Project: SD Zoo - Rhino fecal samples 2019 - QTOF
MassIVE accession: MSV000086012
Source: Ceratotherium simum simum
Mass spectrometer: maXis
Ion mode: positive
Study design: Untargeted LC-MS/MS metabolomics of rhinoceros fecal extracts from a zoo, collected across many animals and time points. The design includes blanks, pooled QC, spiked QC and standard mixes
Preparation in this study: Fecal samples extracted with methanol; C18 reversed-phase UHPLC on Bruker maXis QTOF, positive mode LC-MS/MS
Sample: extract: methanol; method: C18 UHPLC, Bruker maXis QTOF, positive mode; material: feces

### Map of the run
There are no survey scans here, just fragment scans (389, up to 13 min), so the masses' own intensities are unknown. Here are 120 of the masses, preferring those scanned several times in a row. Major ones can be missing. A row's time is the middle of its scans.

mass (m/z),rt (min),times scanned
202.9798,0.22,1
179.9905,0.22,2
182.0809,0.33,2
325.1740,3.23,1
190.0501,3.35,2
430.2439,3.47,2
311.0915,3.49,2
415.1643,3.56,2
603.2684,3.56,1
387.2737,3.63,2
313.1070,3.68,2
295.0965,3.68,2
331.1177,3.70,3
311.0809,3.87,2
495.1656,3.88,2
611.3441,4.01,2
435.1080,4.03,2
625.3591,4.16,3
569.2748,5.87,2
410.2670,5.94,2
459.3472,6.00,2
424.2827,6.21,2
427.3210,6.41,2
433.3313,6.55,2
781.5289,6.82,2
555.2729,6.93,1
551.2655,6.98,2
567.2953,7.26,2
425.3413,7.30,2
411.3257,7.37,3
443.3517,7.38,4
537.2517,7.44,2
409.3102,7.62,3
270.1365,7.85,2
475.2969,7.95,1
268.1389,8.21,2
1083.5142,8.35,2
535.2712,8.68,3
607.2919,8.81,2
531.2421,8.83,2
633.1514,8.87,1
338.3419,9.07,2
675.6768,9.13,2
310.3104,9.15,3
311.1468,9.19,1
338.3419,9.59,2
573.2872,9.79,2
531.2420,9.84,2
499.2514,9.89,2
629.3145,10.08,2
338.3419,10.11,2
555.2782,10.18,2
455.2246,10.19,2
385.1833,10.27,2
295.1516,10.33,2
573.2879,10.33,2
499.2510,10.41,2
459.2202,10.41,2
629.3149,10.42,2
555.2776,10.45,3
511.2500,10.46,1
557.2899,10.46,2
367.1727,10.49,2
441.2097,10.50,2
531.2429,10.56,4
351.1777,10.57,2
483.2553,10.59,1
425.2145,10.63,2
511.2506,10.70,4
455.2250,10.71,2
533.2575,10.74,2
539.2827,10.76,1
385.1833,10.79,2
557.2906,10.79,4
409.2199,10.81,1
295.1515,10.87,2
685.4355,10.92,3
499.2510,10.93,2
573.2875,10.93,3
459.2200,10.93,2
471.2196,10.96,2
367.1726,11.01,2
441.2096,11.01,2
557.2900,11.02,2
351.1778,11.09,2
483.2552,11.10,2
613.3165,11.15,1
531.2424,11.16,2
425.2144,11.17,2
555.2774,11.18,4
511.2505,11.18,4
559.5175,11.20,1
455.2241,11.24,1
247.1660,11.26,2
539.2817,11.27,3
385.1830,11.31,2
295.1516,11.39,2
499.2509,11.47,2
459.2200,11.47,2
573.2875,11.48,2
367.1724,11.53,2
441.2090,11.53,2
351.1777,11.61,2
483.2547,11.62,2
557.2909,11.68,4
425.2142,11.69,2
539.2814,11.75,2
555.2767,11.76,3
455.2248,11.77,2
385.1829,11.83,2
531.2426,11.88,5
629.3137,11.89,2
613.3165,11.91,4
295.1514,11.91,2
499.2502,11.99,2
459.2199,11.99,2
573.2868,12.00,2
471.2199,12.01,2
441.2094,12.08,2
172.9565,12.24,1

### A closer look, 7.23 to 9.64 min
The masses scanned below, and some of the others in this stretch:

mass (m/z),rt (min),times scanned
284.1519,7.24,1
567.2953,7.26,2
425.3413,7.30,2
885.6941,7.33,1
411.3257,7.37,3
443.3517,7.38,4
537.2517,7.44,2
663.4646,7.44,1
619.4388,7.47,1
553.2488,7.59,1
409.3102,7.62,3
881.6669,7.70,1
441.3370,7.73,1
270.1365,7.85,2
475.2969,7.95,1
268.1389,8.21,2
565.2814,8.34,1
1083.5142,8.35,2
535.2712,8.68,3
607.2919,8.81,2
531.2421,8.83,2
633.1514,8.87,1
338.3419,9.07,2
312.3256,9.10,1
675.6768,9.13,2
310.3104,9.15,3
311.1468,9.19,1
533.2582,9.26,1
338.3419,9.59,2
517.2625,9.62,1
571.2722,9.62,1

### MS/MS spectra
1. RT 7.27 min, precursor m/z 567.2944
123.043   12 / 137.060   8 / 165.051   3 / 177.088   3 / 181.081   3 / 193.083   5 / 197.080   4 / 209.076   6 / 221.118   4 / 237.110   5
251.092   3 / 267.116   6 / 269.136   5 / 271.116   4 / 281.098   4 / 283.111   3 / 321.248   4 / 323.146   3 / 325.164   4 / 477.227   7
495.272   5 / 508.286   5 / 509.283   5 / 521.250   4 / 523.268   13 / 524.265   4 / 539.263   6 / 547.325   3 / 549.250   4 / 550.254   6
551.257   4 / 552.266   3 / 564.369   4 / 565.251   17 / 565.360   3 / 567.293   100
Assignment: Precursor loses C2H4 to 539.263, C2H6O to 521.250.

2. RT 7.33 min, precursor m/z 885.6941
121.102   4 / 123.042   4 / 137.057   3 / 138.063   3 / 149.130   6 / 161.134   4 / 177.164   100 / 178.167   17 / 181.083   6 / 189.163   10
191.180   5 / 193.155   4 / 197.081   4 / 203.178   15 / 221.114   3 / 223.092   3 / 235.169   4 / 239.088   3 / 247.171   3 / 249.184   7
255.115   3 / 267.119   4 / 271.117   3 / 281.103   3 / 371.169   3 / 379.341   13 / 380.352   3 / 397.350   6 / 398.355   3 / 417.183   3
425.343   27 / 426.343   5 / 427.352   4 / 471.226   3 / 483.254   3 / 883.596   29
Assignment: Best ion formula, uncertain: C58H93O6+. Another ion of the same compound would help confirm this.

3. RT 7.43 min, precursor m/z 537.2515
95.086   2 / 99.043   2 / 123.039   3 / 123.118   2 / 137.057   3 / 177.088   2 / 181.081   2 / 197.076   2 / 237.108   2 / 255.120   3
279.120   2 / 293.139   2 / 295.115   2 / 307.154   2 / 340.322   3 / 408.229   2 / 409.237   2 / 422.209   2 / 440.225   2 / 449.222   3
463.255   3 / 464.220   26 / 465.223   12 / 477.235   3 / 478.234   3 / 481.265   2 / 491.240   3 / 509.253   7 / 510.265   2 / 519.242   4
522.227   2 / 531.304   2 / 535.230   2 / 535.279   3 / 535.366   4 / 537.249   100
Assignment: Precursor loses H2O to 519.242. Ion C32H33N4O4+, likely [M+H]+ of C32H32N4O4; structure open. A better scan would help confirm this.
Candidates for C32H32N4O4 [M+H]+, with the chance of each: C=Cc1c(C)c2cc3nc(cc4[nH]c(cc5nc(cc1[nH]2)C(C)=C5CC)c(C)c4C(=O)O)C(CCC(=O)O)=C3C 0.08; CCC1=C(C)C2=CC3=NC(=CC4=NC(=CC5=NC(=CC1=N2)C(C)=C5)C(C)=C4CCC(=O)O)C(CCC(=O)O)=C3C 0.04; something else 0.88

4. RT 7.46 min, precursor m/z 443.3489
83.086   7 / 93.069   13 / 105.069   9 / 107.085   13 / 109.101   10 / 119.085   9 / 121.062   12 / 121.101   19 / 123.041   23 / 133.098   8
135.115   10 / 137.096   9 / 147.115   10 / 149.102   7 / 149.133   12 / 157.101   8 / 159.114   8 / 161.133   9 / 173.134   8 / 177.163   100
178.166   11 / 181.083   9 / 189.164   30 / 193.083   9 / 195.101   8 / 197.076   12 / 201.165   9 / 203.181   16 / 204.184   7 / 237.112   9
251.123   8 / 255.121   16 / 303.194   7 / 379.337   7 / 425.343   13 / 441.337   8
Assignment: Fragment formulas: 203.181 C15H23+, 189.164 C14H21+, 177.163 C13H21+, 121.101 C9H13+. Ion C29H47O3+, likely [M+H]+ of C29H46O3; structure open.

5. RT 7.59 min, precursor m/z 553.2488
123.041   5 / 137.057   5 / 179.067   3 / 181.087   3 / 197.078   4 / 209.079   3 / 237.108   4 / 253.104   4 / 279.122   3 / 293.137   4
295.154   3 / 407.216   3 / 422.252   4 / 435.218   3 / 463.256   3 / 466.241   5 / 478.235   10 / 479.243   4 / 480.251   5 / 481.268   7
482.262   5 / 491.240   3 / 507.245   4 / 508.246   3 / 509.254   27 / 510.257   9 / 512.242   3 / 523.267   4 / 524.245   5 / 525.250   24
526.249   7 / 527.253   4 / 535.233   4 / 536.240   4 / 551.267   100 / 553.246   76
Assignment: Best ion formula, uncertain: C32H33N4O5+. A better scan would help confirm this.

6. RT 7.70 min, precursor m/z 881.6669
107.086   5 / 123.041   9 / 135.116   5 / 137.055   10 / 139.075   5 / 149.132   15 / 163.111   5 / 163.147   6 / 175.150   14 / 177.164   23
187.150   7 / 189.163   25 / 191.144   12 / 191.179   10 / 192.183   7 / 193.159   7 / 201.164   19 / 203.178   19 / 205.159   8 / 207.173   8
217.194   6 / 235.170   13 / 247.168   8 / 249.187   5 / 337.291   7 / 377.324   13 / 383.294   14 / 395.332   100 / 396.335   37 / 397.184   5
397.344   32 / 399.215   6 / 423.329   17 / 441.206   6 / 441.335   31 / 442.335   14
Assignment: Fragments: 441.335 C29H45O3+, 397.344 C28H45O+, 395.332 C28H43O+, 201.164 C15H21+, 189.163 C14H21+, 177.164 C13H21+. Best ion formula, uncertain: C58H89O6+.
Candidates for C29H44O3 [2M+H]+, with the chance of each: CC1C(=O)CCC2(C)C1CCC1(C)C2CC=C2C3CC(C)(C)CCC3(C(=O)O)CCC21C 0.21; C=C1CCC2(C(=O)O)CCC3(C)C(=CCC4C5(C)CCC(O)C(C)C5CCC43C)C2C1C 0.05; something else 0.74

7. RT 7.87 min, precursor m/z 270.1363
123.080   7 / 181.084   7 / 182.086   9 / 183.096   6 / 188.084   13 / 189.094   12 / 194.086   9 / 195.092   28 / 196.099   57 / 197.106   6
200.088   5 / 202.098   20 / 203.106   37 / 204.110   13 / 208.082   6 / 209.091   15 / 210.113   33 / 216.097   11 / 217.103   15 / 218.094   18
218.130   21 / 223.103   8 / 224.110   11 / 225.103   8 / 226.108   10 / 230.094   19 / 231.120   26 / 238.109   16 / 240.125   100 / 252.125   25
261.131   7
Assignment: Precursor loses H2O to 252.125, CH2O to 240.125, CH4O to 238.109.

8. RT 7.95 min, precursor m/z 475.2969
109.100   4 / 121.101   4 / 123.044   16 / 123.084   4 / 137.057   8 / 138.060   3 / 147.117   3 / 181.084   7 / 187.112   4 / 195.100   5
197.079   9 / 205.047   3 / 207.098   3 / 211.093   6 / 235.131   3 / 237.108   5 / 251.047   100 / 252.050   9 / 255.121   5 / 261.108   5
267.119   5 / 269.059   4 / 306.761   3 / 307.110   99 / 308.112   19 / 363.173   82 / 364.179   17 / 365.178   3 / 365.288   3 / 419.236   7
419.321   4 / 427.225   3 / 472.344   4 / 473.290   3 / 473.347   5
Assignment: Fragment formulas: 419.236 C24H36O4P+, 363.173 C20H28O4P+, 307.110 C16H20O4P+, 251.047 C12H12O4P+, 121.101 C9H13+. Ion C28H44O4P+, likely [M+H]+ of C28H43O4P; structure open.

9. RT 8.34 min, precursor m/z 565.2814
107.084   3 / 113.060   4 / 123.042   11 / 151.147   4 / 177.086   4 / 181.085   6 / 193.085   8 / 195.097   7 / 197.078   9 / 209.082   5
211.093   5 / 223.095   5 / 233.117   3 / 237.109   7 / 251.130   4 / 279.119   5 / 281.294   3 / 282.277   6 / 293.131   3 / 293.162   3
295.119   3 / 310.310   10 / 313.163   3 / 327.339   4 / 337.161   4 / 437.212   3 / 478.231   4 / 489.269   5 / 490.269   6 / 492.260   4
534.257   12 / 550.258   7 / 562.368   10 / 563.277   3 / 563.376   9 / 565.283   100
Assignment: Best ion formula, uncertain: C34H37N4O4+. A better scan would help confirm this.
Candidates for C34H36N4O4 [M+H]+, with the chance of each: CCCCc1nc(C)n(-c2ccc3c(c2)C(O)CC3)c(=O)c1Cc1ccc(-c2ccccc2C(=NOC)NC=O)cc1 0.22; C=Cc1c2[nH]c(c1C)C=C1NC(=C3c4[nH]c(c(C)c4C(=O)C3C(=O)OC)C=c3[nH]c(c(C=O)c3CC)=C2)C(CC)C1C 0.06; something else 0.72

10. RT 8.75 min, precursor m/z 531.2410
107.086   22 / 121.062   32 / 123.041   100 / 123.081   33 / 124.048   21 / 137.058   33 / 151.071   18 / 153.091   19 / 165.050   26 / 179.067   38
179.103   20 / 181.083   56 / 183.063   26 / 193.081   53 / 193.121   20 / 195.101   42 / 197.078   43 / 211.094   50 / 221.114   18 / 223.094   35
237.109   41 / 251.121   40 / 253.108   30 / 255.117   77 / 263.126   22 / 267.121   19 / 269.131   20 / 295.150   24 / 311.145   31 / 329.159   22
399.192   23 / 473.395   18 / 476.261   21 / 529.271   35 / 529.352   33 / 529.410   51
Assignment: Best ion formula, uncertain: C25H39O12+. A better scan would help confirm this. Some main peaks are unassigned, so the spectrum may be mixed.

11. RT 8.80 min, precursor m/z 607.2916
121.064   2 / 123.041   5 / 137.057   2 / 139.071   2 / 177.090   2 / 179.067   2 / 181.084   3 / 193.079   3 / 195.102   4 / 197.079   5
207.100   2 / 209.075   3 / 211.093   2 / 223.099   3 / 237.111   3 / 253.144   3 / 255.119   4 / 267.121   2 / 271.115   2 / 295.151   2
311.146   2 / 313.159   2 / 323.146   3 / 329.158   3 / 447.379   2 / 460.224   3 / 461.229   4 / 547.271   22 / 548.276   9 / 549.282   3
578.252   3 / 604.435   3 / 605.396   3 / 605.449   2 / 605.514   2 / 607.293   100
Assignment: Precursor loses C2H4O2 to 547.271. Best ion formula, uncertain: C36H39N4O5+. A better scan would help confirm this.

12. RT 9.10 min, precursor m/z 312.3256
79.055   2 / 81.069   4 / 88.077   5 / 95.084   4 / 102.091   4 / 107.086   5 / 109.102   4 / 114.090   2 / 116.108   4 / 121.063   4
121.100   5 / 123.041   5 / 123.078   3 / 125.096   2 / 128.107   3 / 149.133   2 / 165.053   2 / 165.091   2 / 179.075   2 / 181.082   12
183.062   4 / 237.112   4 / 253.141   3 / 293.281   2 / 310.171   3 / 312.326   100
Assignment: Best ion formula, uncertain: C20H42NO+. A better scan would help confirm this.

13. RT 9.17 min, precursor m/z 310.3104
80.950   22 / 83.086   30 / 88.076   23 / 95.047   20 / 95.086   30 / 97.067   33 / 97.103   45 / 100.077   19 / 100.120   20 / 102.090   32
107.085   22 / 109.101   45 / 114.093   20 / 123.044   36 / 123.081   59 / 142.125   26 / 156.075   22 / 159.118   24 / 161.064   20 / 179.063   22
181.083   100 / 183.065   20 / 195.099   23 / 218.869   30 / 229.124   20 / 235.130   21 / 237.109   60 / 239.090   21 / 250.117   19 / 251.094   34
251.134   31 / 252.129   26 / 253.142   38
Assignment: Best ion formula, uncertain: C20H40NO+. A better scan would help confirm this. Some main peaks are unassigned, so the spectrum may be mixed.

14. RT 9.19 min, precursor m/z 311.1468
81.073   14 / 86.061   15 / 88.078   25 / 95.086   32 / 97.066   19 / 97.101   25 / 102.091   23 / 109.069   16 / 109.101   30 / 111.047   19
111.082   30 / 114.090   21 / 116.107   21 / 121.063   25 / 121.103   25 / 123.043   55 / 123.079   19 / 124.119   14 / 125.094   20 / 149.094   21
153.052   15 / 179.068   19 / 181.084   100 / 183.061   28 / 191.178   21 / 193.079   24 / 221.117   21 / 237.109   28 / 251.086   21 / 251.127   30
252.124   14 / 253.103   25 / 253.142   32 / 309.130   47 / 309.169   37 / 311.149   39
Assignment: Precursor loses C2H4O2 to 251.127, C6H10O5 to 149.094. Fragments: 111.082 C7H11O+, 109.101 C8H13+, 97.101 C7H13+, 95.086 C7H11+. Best ion formula, uncertain: C14H24NaO6+.

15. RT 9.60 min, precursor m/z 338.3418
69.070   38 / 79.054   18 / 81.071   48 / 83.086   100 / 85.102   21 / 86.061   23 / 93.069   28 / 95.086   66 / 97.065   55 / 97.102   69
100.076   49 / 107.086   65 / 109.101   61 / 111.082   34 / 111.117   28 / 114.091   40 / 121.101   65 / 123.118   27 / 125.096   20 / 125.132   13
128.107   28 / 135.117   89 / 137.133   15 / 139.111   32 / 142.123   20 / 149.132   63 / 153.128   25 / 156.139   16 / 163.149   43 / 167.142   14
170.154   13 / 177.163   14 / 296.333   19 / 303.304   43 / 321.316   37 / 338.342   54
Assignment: Precursor loses NH3 to 321.316, H2O + NH3 to 303.304, C2H2O to 296.333. Assigned ions: 135.117 C10H15+, 121.101 C9H13+, 107.086 C8H11+, 97.102 C7H13+, 95.086 C7H11+, 83.086 C6H11+. Ion C22H44NO+, likely [M+H]+ of C22H43NO; structure open.

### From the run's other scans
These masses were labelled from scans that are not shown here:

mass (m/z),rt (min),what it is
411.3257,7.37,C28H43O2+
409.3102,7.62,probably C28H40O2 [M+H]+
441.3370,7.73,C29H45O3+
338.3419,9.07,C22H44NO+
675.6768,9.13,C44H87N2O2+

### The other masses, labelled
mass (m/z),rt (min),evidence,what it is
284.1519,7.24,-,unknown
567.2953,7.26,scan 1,unknown
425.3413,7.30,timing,probably [M+H-H2O]+ of the molecule that gives 443.3517 (C29H46O3)
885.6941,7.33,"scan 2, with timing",probably [2M+H]+ of the molecule that gives 443.3517 (C29H46O3)
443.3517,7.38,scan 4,probably C29H46O3 [M+H]+
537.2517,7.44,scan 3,probably C32H32N4O4 [M+H]+
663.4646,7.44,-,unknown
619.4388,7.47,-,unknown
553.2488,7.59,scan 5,tentatively C32H33N4O5+
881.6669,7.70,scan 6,tentatively C58H89O6+
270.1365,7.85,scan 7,unknown
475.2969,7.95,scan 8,probably C28H43O4P [M+H]+
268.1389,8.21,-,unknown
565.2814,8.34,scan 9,tentatively C34H37N4O4+
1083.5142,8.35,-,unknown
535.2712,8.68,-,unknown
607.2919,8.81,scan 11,tentatively C36H39N4O5+
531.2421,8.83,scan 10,tentatively C25H39O12+ (the spectrum may be mixed)
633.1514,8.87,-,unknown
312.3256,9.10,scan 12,tentatively C20H42NO+
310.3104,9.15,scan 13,tentatively C20H40NO+ (the spectrum may be mixed)
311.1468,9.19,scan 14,tentatively C14H24NaO6+
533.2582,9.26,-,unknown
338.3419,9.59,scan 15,probably C22H43NO [M+H]+
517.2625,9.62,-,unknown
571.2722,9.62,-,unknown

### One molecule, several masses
- At 7.38 min, 3 masses probably come from one molecule, C29H46O3: 443.3517 [M+H]+, 425.3413 [M+H-H2O]+ and 885.6941 [2M+H]+.